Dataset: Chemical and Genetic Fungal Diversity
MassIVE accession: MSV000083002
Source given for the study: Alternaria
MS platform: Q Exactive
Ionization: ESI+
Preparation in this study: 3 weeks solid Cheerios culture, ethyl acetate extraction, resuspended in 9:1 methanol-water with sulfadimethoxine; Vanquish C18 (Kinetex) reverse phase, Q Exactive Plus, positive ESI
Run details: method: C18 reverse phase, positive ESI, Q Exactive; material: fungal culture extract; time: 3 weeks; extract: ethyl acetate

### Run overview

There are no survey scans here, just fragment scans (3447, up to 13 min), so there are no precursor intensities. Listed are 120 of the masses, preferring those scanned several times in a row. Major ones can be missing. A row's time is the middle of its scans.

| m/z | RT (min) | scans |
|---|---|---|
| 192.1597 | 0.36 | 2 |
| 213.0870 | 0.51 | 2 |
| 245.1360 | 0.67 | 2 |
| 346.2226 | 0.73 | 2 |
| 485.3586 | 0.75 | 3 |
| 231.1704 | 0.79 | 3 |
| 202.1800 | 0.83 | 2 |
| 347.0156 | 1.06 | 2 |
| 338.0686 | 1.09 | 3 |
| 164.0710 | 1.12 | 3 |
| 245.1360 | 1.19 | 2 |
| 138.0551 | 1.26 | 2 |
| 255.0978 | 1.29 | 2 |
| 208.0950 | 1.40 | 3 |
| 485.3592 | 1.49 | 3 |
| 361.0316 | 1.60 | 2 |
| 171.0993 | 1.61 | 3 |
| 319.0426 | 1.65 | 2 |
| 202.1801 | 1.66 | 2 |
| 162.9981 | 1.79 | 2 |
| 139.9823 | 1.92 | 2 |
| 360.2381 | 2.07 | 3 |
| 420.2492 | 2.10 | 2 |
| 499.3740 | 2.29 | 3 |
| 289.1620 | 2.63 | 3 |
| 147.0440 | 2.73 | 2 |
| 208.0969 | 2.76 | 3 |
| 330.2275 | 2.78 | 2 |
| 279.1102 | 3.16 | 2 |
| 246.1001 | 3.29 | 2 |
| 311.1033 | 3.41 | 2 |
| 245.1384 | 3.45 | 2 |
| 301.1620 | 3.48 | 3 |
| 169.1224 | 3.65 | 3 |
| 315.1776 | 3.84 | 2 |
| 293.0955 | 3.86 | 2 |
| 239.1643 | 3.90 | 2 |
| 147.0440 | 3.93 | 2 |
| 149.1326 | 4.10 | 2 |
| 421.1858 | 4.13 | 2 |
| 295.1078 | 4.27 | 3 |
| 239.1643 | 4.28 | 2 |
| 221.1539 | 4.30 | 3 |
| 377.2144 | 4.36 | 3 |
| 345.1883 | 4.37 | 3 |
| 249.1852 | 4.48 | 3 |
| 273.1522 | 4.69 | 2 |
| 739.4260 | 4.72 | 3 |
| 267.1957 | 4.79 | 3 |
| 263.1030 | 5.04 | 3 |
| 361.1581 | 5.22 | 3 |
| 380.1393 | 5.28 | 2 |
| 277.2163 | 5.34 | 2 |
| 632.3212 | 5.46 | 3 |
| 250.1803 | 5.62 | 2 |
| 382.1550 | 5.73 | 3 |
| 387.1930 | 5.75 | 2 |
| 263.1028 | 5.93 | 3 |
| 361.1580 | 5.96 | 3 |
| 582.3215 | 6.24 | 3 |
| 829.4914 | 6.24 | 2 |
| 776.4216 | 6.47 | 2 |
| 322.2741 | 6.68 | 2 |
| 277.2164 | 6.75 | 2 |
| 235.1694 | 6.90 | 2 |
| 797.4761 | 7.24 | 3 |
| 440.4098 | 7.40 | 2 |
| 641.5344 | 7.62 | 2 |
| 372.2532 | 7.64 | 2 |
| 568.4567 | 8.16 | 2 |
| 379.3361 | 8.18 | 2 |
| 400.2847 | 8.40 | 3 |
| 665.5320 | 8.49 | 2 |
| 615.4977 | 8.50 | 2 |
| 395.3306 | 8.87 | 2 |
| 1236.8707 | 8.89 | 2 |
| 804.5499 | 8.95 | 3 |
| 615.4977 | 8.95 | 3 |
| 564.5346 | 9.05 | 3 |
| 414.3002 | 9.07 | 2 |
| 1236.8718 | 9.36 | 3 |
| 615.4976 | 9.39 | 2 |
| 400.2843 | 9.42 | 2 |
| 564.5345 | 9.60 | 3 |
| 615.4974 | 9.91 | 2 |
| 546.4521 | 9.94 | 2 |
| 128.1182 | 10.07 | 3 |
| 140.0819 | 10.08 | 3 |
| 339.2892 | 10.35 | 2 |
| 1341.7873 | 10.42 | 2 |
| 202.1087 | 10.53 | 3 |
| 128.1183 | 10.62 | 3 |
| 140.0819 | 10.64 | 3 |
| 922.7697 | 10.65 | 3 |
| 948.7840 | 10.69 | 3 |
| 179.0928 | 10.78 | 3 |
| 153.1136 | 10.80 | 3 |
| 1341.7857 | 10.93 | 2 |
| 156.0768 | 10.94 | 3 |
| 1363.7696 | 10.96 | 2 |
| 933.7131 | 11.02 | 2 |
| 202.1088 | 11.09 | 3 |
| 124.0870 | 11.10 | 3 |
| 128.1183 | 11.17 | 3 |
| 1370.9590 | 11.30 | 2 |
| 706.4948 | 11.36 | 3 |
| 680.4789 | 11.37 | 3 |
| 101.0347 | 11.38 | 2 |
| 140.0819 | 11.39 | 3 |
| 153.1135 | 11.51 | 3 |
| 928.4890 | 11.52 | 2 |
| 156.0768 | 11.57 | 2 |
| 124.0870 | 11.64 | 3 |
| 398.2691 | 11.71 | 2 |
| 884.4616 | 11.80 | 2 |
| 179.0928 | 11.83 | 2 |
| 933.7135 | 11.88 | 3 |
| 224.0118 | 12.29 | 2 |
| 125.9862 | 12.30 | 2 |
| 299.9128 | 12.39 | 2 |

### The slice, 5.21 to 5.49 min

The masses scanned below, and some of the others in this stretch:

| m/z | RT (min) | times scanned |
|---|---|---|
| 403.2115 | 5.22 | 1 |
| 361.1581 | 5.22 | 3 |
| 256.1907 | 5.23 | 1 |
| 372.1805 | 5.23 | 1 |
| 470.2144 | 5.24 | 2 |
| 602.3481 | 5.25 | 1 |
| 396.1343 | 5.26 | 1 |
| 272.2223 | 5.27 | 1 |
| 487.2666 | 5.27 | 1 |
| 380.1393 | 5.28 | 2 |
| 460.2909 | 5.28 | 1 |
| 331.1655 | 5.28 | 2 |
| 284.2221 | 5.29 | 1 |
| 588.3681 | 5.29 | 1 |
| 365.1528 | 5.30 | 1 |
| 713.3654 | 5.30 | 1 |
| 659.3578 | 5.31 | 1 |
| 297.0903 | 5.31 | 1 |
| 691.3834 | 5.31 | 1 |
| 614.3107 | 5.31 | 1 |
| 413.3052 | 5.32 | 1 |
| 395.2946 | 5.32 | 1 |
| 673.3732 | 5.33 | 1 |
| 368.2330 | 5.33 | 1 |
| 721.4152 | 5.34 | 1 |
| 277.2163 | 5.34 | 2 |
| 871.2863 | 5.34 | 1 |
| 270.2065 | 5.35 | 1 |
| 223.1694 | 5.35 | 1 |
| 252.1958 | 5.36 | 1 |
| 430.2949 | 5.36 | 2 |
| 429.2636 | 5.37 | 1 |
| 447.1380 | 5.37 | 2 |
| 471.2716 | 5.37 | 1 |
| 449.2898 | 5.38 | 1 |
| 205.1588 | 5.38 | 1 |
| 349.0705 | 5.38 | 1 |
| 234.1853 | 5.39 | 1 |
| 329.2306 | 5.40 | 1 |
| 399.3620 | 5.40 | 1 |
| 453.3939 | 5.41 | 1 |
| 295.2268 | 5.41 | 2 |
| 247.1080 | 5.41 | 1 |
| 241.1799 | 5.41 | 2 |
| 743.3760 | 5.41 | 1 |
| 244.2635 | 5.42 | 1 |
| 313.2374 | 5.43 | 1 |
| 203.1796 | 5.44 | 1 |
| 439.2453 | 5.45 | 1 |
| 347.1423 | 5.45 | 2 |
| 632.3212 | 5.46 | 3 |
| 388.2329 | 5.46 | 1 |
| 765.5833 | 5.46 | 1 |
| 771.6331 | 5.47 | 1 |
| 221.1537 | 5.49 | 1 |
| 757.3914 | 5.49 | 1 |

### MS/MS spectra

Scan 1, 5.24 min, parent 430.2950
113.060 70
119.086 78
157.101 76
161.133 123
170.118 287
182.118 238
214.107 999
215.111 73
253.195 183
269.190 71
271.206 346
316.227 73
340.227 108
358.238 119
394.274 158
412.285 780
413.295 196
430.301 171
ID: C26H39NO4, [M+H]+: CCC(C)c1c(O)c(C(=O)C2C3C(C)CC(C)CC3C=CC2C2(C)OC2C)c(O)n1C or an isomer (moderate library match).
Peak assignments:
412.285 = C26H38NO3+ (loss of H2O)
394.274 = C26H36NO2+ (loss of 2 H2O)
358.238 = C22H32NO3+ (loss of C4H8O)
340.227 = C22H30NO2+ (loss of C4H10O2)
316.227 = C20H30NO2+ (loss of C6H10O2)
214.107 = C10H16NO4+
182.118 = C10H16NO2+
170.118 = C9H16NO2+
161.133 = C12H17+
119.086 = C9H11+

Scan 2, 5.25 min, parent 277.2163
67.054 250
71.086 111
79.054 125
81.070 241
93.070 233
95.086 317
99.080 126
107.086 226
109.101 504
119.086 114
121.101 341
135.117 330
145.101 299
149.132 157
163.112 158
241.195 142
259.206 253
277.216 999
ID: Ion formula C18H29O2+; adduct and structure open. (p = 1.00). Class: Fatty Acyls.
Peak assignments:
277.216 = C18H29O2+ (precursor)
259.206 = C18H27O+ (loss of H2O)
241.195 = C18H25+ (loss of 2 H2O)
163.112 = C11H15O+ (loss of C7H14O)
149.132 = C11H17+ (loss of C7H12O2)
145.101 = C11H13+ (loss of C7H16O2)
135.117 = C10H15+ (loss of C8H14O2)
121.101 = C9H13+ (loss of C9H16O2)
119.086 = C9H11+ (loss of C9H18O2)
109.101 = C8H13+ (loss of C10H16O2)
107.086 = C8H11+ (loss of C10H18O2)
99.080 = C6H11O+ (loss of C12H18O)
95.086 = C7H11+ (loss of C11H18O2)
93.070 = C7H9+ (loss of C11H20O2)
81.070 = C6H9+ (loss of C12H20O2)
79.054 = C6H7+ (loss of C12H22O2)
71.086 = C5H11+
67.054 = C5H7+

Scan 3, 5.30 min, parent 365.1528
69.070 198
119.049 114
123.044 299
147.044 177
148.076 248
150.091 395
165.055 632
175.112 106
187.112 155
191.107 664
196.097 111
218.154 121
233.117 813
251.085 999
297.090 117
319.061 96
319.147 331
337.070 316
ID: Likely calcium adduct ion: CaC12H29N4O4S+. (p = 0.53)

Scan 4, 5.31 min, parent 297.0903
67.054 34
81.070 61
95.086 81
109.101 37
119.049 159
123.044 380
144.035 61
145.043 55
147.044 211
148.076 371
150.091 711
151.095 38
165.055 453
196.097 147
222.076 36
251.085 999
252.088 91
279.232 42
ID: Likely formula C13H16N2O4S ([M+H]+, ion C13H17N2O4S+). (p = 0.98). Class: Carboxylic acids and derivatives.
Peak assignments:
251.085 = C12H15N2O2S+ (loss of CH2O2)
196.097 = C10H14NO3+ (loss of C3H3NOS)
165.055 = C9H9O3+ (loss of C4H8N2OS)
150.091 = C9H12NO+ (loss of C4H5NO3S)
148.076 = C9H10NO+ (loss of C4H7NO3S)
147.044 = C9H7O2+ (loss of C4H10N2O2S)
145.043 = C5H9N2OS+ (loss of C8H8O3)
123.044 = C7H7O2+ (loss of C6H10N2O2S)
119.049 = C8H7O+ (loss of C5H10N2O3S)
95.086 = C7H11+
81.070 = C6H9+

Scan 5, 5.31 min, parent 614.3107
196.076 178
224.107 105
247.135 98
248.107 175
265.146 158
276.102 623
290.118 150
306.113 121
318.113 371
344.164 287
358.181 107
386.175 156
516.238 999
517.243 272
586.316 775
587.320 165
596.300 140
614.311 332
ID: Tentative composition C37H44NO7+. Another ion of the same compound would help confirm this. (p = 0.79).
Peak assignments:
614.311 = C37H44NO7+ (precursor)
596.300 = C37H42NO6+ (loss of H2O)
586.316 = C36H44NO6+ (loss of CO)
516.238 = C31H34NO6+ (loss of C6H10O)
386.175 = C25H24NO3+
358.181 = C24H24NO2+
344.164 = C23H22NO2+
318.113 = C20H16NO3+
306.113 = C19H16NO3+
290.118 = C19H16NO2+
276.102 = C18H14NO2+
265.146 = C18H19NO+•
248.107 = C17H14NO+
224.107 = C15H14NO+
196.076 = C13H10NO+

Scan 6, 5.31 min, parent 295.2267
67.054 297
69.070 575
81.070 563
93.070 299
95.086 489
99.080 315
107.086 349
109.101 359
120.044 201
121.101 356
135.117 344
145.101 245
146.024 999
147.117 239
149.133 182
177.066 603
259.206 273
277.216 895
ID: Ion formula C18H31O3+; adduct and structure open. (p = 1.00).
Peak assignments:
277.216 = C18H29O2+ (loss of H2O)
259.206 = C18H27O+ (loss of 2 H2O)
149.133 = C11H17+ (loss of C7H14O3)
147.117 = C11H15+ (loss of C7H16O3)
145.101 = C11H13+
135.117 = C10H15+ (loss of C8H16O3)
121.101 = C9H13+ (loss of C9H18O3)
109.101 = C8H13+ (loss of C10H18O3)
107.086 = C8H11+ (loss of C10H20O3)
99.080 = C6H11O+ (loss of C12H20O2)
95.086 = C7H11+
93.070 = C7H9+
81.070 = C6H9+
69.070 = C5H9+
67.054 = C5H7+

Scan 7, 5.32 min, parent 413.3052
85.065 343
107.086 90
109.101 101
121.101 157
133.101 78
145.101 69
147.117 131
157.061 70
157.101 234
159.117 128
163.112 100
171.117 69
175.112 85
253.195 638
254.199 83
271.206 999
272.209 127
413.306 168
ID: Ion formula C27H41O3+; adduct and structure open. (p = 0.99). Class: Steroids and steroid derivatives.
Peak assignments:
413.306 = C27H41O3+ (precursor)
271.206 = C19H27O+ (loss of C8H14O2)
253.195 = C19H25+ (loss of C8H16O3)
175.112 = C12H15O+
171.117 = C13H15+
163.112 = C11H15O+
159.117 = C12H15+
157.101 = C12H13+
147.117 = C11H15+
145.101 = C11H13+
133.101 = C10H13+
121.101 = C9H13+
109.101 = C8H13+
107.086 = C8H11+
85.065 = C5H9O+

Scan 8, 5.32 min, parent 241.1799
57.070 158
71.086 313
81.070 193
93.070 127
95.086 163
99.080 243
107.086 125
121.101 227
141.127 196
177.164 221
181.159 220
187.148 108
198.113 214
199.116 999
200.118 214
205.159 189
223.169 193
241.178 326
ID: Ion formula C14H25O3+; adduct and structure open. (p = 0.96).
Peak assignments:
241.178 = C14H25O3+ (precursor)
223.169 = C14H23O2+ (loss of H2O)
205.159 = C14H21O+ (loss of 2 H2O)
187.148 = C14H19+ (loss of 3 H2O)
181.159 = C12H21O+ (loss of C2H4O2)
177.164 = C13H21+ (loss of CH2O2 + H2O)
141.127 = C9H17O+ (loss of C5H8O2)
121.101 = C9H13+ (loss of C5H12O3)
107.086 = C8H11+ (loss of C6H14O3)
99.080 = C6H11O+ (loss of C8H14O2)
95.086 = C7H11+ (loss of C7H14O3)
93.070 = C7H9+ (loss of C7H16O3)
81.070 = C6H9+ (loss of C8H16O3)
71.086 = C5H11+ (loss of C9H14O3)
57.070 = C4H9+ (loss of C10H16O3)

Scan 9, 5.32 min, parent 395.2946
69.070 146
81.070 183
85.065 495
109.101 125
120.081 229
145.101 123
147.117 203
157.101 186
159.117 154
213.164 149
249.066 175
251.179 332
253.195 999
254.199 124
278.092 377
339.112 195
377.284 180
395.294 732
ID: Precursor loses H2O to 377.284. Fragments with one fitting formula: 159.117 C12H15+, 157.101 C12H13+, 147.117 C11H15+, 145.101 C11H13+, 120.081 C8H10N+, 109.101 C8H13+, 85.065 C5H9O+, 81.070 C6H9+, 69.070 C5H9+. Often a marker: 120.081 (phenylalanine immonium); isomers are possible.

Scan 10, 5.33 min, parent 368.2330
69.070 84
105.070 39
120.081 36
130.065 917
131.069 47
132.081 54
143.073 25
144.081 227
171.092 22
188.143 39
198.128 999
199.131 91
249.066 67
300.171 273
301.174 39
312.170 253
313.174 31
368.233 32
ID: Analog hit: Tryprostatin B | CC(C)=CCc1[nH]c2ccccc2c1CC1NC(=O)C2CCCN2C1=O | [M+H]+ | delta +16.0313 | +CH4. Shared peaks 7, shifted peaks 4. Likely C22H29N3O2, observed as [M+H]+. The formula is firmer than the structure.
Peak assignments:
368.233 = C22H30N3O2+ (precursor)
312.170 = C18H22N3O2+ (loss of C4H8)
300.171 = C17H22N3O2+ (loss of C5H8)
198.128 = C14H16N+ (loss of C8H14N2O2)
171.092 = C11H11N2+ (loss of C11H19NO2)
130.065 = C9H8N+
69.070 = C5H9+

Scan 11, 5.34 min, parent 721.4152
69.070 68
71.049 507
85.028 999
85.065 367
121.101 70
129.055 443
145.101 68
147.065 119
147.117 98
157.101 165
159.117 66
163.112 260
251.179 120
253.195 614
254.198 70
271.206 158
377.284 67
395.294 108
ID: Tentative composition C39H61O12+. (p = 0.81). Class: Steroids and steroid derivatives.
Peak assignments:
395.294 = C27H39O2+
377.284 = C27H37O+
271.206 = C19H27O+
253.195 = C19H25+
251.179 = C19H23+
163.112 = C11H15O+
159.117 = C12H15+
157.101 = C12H13+
147.117 = C11H15+
147.065 = C6H11O4+
145.101 = C11H13+
129.055 = C6H9O3+
121.101 = C9H13+
85.065 = C5H9O+
85.028 = C4H5O2+
71.049 = C4H7O+
69.070 = C5H9+

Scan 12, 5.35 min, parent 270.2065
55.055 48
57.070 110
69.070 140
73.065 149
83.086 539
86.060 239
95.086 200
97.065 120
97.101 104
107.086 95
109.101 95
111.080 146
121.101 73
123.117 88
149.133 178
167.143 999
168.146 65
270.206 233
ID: Ion formula C15H28NO3+; adduct and structure open. (p = 0.96).
Peak assignments:
270.206 = C15H28NO3+ (precursor)
167.143 = C11H19O+ (loss of C4H9NO2)
149.133 = C11H17+ (loss of C4H11NO3)
123.117 = C9H15+ (loss of C6H13NO3)
121.101 = C9H13+ (loss of C6H15NO3)
111.080 = C7H11O+ (loss of C8H17NO2)
109.101 = C8H13+ (loss of C7H15NO3)
107.086 = C8H11+ (loss of C7H17NO3)
97.101 = C7H13+ (loss of C8H15NO3)
97.065 = C6H9O+ (loss of C9H19NO2)
95.086 = C7H11+ (loss of C8H17NO3)
86.060 = C4H8NO+ (loss of C11H20O2)
83.086 = C6H11+ (loss of C9H17NO3)
73.065 = C4H9O+ (loss of C11H19NO2)
69.070 = C5H9+
57.070 = C4H9+
55.055 = C4H7+

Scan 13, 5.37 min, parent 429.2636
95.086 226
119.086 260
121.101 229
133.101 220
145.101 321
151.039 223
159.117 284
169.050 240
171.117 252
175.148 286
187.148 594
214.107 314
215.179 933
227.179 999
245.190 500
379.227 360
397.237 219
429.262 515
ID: Ion formula C26H37O5+; adduct and structure open. (p = 0.99).
Peak assignments:
429.262 = C26H37O5+ (precursor)
397.237 = C25H33O4+ (loss of CH4O)
379.227 = C25H31O3+
245.190 = C17H25O+ (loss of C9H12O4)
227.179 = C17H23+
215.179 = C16H23+
187.148 = C14H19+
175.148 = C13H19+
171.117 = C13H15+
169.050 = C8H9O4+
159.117 = C12H15+
151.039 = C8H7O3+
145.101 = C11H13+
133.101 = C10H13+
121.101 = C9H13+
119.086 = C9H11+
95.086 = C7H11+

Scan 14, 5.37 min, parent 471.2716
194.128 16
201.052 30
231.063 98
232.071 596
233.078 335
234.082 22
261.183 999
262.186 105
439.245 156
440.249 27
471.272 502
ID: Likely formula C26H40O6 ([M+Na]+, ion C26H40NaO6+). (p = 0.98). Class: Prenol lipids.
Peak assignments:
471.272 = C26H40NaO6+ (precursor)
439.245 = C25H36NaO5+ (loss of CH4O)
261.183 = C15H26NaO2+
233.078 = C11H14NaO4+
232.071 = C11H13NaO4+•
231.063 = C11H12NaO4+

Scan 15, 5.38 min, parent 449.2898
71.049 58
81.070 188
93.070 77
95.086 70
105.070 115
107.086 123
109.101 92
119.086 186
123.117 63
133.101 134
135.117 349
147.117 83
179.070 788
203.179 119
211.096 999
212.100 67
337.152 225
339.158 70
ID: Appears at about the same time as scan 14, and the two masses fit one molecule, C26H40O6, as [M+Na]+ there and [M+H]+ here. Tentatively COC(=O)C1=C(C)C(C)(CC=C(C)CCC=C(C)CCC(O)C(C)(C)O)C(O)=C(C)C1=O (C26H40O6, [M+H]+). (p = 0.62).
Chance of each structure for C26H40O6 [M+H]+:
0.62 COC(=O)C1=C(C)C(C)(CC=C(C)CCC=C(C)CCC(O)C(C)(C)O)C(O)=C(C)C1=O
0.07 COC(=O)C1=C(C)C(C)(CC=C(C)CCC2C(C)(O)CCC(O)C2(C)C)C(=O)C(C)=C1O
0.31 not listed
Peak assignments:
211.096 = C11H15O4+
203.179 = C15H23+
179.070 = C10H11O3+
147.117 = C11H15+
135.117 = C10H15+
133.101 = C10H13+
123.117 = C9H15+
119.086 = C9H11+
109.101 = C8H13+
107.086 = C8H11+
105.070 = C8H9+
95.086 = C7H11+
93.070 = C7H9+
81.070 = C6H9+
71.049 = C4H7O+

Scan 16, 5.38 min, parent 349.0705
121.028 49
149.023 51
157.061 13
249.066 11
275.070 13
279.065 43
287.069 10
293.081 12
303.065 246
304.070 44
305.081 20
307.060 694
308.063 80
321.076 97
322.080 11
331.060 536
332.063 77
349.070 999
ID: Likely formula C20H12O6 ([M+H]+, ion C20H13O6+). (p = 0.76).
Chance of each structure for C20H12O6 [M+H]+:
0.05 Sphaerolone, O=C1C=C2OC3(O)CC(=O)c4c(O)cccc4C3=C2c2cccc(O)c21
0.03 8-acetyl-1,6,11-trihydroxytetracene-5,12-dione, CC(=O)c1ccc2c(O)c3c(c(O)c2c1)C(=O)c1cccc(O)c1C3=O
0.03 O=C1C2=C3C(=O)c4c(O)cccc4C3(O)CC2C(=O)c2c(O)cccc21
0.89 not listed
Peak assignments:
349.070 = C20H13O6+ (precursor)
331.060 = C20H11O5+ (loss of H2O)
321.076 = C19H13O5+ (loss of CO)
307.060 = C18H11O5+ (loss of C2H2O)
303.065 = C19H11O4+ (loss of CH2O2)
279.065 = C17H11O4+ (loss of C3H2O2)
149.023 = C8H5O3+
121.028 = C7H5O2+

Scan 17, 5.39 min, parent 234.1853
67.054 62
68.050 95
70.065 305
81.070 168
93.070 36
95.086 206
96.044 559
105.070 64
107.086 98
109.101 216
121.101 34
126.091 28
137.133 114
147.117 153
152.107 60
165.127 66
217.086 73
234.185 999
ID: Likely formula C15H23NO ([M+H]+, ion C15H24NO+). (p = 0.73).
Peak assignments:
234.185 = C15H24NO+ (precursor)
165.127 = C11H17O+ (loss of C4H7N)
152.107 = C9H14NO+ (loss of C6H10)
147.117 = C11H15+ (loss of C4H9NO)
137.133 = C10H17+ (loss of C5H7NO)
126.091 = C7H12NO+ (loss of C8H12)
121.101 = C9H13+ (loss of C6H11NO)
109.101 = C8H13+ (loss of C7H11NO)
107.086 = C8H11+ (loss of C7H13NO)
105.070 = C8H9+ (loss of C7H15NO)
96.044 = C5H6NO+ (loss of C10H18)
95.086 = C7H11+ (loss of C8H13NO)
93.070 = C7H9+ (loss of C8H15NO)
81.070 = C6H9+ (loss of C9H15NO)
70.065 = C4H8N+ (loss of C11H16O)
68.050 = C4H6N+ (loss of C11H18O)
67.054 = C5H7+ (loss of C10H17NO)

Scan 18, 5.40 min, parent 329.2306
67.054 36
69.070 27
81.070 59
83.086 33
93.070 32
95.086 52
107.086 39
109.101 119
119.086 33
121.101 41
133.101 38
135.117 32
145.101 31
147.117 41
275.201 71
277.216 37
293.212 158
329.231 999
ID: Likely formula C16H34O5 ([M+Na]+, ion C16H34NaO5+). Another ion of the same compound would help confirm this. (p = 0.79).
Peak assignments:
329.231 = C16H34NaO5+ (precursor)
147.117 = C11H15+
145.101 = C11H13+
135.117 = C10H15+
133.101 = C10H13+
121.101 = C9H13+
119.086 = C9H11+
109.101 = C8H13+
107.086 = C8H11+
95.086 = C7H11+
93.070 = C7H9+
83.086 = C6H11+
81.070 = C6H9+
69.070 = C5H9+
67.054 = C5H7+

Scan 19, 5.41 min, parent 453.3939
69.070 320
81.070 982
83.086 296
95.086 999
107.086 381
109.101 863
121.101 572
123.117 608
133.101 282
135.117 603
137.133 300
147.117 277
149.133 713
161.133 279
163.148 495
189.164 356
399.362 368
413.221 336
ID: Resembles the [M+H]+ spectrum of MG 24:1 (m/z 441.3938); the precursor differs by +C. (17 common, 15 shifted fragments) Likely C28H52O4, observed as [M+H]+. The link is tentative.
Peak assignments:
189.164 = C14H21+
163.148 = C12H19+
161.133 = C12H17+
149.133 = C11H17+
147.117 = C11H15+
137.133 = C10H17+
135.117 = C10H15+
133.101 = C10H13+
123.117 = C9H15+
121.101 = C9H13+
109.101 = C8H13+
107.086 = C8H11+
95.086 = C7H11+
83.086 = C6H11+
81.070 = C6H9+
69.070 = C5H9+

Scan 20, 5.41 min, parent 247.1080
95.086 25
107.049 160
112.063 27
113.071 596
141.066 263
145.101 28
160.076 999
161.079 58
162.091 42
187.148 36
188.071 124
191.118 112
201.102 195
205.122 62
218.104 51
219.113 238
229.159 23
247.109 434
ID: Likely formula C13H14N2O3 ([M+H]+, ion C13H15N2O3+). (p = 0.92).
Chance of each structure for C13H14N2O3 [M+H]+:
0.12 CN1CC(=O)N(C)C(=Cc2ccc(O)cc2)C1=O (in silico)
0.88 not listed
Peak assignments:
247.109 = C13H15N2O3+ (precursor)
219.113 = C12H15N2O2+ (loss of CO)
201.102 = C12H13N2O+ (loss of CH2O2)
191.118 = C11H15N2O+ (loss of C2O2)
188.071 = C11H10NO2+ (loss of C2H5NO)
162.091 = C10H12NO+ (loss of C3H3NO2)
160.076 = C10H10NO+ (loss of C3H5NO2)
141.066 = C6H9N2O2+ (loss of C7H6O)
113.071 = C5H9N2O+ (loss of C8H6O2)
107.049 = C7H7O+ (loss of C6H8N2O2)

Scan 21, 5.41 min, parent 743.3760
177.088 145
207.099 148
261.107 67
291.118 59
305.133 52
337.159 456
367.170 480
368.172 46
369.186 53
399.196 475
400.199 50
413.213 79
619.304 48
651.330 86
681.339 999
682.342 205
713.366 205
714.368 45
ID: Tentative composition C42H56NaO10+. This scan alone may not settle the call. (p = 0.85).
Peak assignments:
713.366 = C41H54NaO9+ (loss of CH2O)
681.339 = C40H50NaO8+ (loss of C2H6O2)
619.304 = C40H43O6+
399.196 = C27H27O3+
369.186 = C26H25O2+
367.170 = C26H23O2+
337.159 = C25H21O+
305.133 = C24H17+
291.118 = C23H15+
207.099 = C10H16NaO3+
177.088 = C9H14NaO2+

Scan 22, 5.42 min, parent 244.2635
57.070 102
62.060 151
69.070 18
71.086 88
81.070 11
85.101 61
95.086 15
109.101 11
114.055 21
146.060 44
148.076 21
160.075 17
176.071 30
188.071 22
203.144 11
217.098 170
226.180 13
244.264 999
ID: Likely formula C15H33NO ([M+H]+, ion C15H34NO+). (p = 0.79).
Chance of each structure for C15H33NO [M+H]+:
0.15 2-(tridecan-2-ylamino)ethanol, CCCCCCCCCCCC(C)NCCO
0.85 not listed
Peak assignments:
244.264 = C15H34NO+ (precursor)
109.101 = C8H13+
95.086 = C7H11+
85.101 = C6H13+ (loss of C9H21NO)
81.070 = C6H9+
71.086 = C5H11+ (loss of C10H23NO)
69.070 = C5H9+
62.060 = C2H8NO+ (loss of C13H26)
57.070 = C4H9+ (loss of C11H25NO)

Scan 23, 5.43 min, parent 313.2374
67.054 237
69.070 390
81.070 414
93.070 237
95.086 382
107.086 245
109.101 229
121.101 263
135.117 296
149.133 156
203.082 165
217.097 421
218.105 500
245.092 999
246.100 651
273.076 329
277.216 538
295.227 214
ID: Ion formula C18H33O4+; adduct and structure open. (p = 0.98).
Peak assignments:
295.227 = C18H31O3+ (loss of H2O)
277.216 = C18H29O2+ (loss of 2 H2O)
149.133 = C11H17+ (loss of C7H16O4)
135.117 = C10H15+ (loss of C8H18O4)
121.101 = C9H13+ (loss of C9H20O4)
109.101 = C8H13+
107.086 = C8H11+
95.086 = C7H11+
93.070 = C7H9+
81.070 = C6H9+
69.070 = C5H9+
67.054 = C5H7+

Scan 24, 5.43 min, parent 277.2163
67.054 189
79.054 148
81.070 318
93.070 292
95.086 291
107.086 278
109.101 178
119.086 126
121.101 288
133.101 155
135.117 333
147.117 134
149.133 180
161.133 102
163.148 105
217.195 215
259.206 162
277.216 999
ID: Ion formula C18H29O2+; adduct and structure open. (p = 1.00).
Peak assignments:
277.216 = C18H29O2+ (precursor)
259.206 = C18H27O+ (loss of H2O)
217.195 = C16H25+ (loss of C2H4O2)
163.148 = C12H19+ (loss of C6H10O2)
161.133 = C12H17+ (loss of C6H12O2)
149.133 = C11H17+ (loss of C7H12O2)
147.117 = C11H15+ (loss of C7H14O2)
135.117 = C10H15+ (loss of C8H14O2)
133.101 = C10H13+ (loss of C8H16O2)
121.101 = C9H13+ (loss of C9H16O2)
119.086 = C9H11+ (loss of C9H18O2)
109.101 = C8H13+ (loss of C10H16O2)
107.086 = C8H11+ (loss of C10H18O2)
95.086 = C7H11+ (loss of C11H18O2)
93.070 = C7H9+ (loss of C11H20O2)
81.070 = C6H9+ (loss of C12H20O2)
79.054 = C6H7+ (loss of C12H22O2)
67.054 = C5H7+

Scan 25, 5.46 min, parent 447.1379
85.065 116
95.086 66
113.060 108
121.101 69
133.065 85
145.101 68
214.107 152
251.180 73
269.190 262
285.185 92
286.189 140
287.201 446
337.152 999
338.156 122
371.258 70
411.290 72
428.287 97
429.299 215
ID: Fragments with one fitting formula: 145.101 C11H13+, 121.101 C9H13+, 113.060 C6H9O2+, 95.086 C7H11+, 85.065 C5H9O+.

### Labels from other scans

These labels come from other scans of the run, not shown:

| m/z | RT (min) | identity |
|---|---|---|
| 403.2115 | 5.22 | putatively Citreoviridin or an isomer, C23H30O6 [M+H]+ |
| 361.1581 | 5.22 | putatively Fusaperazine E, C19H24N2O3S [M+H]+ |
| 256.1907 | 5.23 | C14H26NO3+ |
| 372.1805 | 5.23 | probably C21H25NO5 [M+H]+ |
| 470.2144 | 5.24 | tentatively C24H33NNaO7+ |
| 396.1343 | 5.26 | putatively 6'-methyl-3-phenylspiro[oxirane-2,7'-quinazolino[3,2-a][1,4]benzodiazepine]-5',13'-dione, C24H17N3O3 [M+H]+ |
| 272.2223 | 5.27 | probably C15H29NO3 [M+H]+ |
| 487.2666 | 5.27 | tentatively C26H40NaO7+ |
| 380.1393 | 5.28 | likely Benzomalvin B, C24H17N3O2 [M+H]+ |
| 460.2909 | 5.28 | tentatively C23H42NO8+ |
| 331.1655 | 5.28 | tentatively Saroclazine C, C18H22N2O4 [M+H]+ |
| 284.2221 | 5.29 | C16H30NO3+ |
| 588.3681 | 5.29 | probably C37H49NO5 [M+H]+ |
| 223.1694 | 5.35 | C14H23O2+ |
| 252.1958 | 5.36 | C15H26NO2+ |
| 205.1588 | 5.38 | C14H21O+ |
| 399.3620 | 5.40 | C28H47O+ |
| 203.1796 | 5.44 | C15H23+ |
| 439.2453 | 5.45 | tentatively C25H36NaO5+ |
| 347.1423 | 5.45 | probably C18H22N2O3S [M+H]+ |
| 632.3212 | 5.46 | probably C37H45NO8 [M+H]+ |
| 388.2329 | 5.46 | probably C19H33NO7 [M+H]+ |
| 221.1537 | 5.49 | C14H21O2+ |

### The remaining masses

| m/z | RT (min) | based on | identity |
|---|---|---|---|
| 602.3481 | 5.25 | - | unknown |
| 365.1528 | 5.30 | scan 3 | probably a calcium adduct ion |
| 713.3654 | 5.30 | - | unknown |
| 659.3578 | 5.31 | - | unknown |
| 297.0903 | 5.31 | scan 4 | probably C13H16N2O4S [M+H]+ |
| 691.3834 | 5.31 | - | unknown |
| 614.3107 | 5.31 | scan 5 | tentatively C37H44NO7+ |
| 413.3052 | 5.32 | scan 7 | C27H41O3+ |
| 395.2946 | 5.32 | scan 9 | unknown |
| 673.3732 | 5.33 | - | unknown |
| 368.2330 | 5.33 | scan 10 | probably C22H29N3O2 [M+H]+ |
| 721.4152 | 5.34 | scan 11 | tentatively C39H61O12+ |
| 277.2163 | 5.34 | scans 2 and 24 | C18H29O2+ |
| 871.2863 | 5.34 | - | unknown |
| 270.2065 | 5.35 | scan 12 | C15H28NO3+ |
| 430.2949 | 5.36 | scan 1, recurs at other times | tentatively CCC(C)c1c(O)c(C(=O)C2C3C(C)CC(C)CC3C=CC2C2(C)OC2C)c(O)n1C or an isomer, C26H39NO4 [M+H]+ (perhaps background, or a peak's tail) |
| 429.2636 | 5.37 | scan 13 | C26H37O5+ |
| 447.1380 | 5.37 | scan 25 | unknown |
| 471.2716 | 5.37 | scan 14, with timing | probably [M+Na]+ of the molecule that gives 449.2898 (C26H40O6) |
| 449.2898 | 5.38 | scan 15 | tentatively COC(=O)C1=C(C)C(C)(CC=C(C)CCC=C(C)CCC(O)C(C)(C)O)C(O)=C(C)C1=O, C26H40O6 [M+H]+ |
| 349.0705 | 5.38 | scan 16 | probably C20H12O6 [M+H]+ |
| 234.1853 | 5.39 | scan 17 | probably C15H23NO [M+H]+ |
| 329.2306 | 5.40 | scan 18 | probably C16H34O5 [M+Na]+ |
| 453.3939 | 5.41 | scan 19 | probably C28H52O4 [M+H]+ |
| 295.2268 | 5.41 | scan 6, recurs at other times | C18H31O3+ (perhaps background, or a peak's tail) |
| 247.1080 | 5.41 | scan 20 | probably C13H14N2O3 [M+H]+ |
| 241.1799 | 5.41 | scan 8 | C14H25O3+ |
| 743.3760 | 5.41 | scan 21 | tentatively C42H56NaO10+ |
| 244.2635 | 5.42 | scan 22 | probably C15H33NO [M+H]+ |
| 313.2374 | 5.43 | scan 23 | C18H33O4+ |
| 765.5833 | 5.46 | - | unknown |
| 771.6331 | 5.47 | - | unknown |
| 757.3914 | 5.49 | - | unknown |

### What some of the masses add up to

- At 5.38 min, 2 masses probably come from one molecule, tentatively COC(=O)C1=C(C)C(C)(CC=C(C)CCC=C(C)CCC(O)C(C)(C)O)C(O)=C(C)C1=O (C26H40O6): 449.2898 [M+H]+ and 471.2716 [M+Na]+.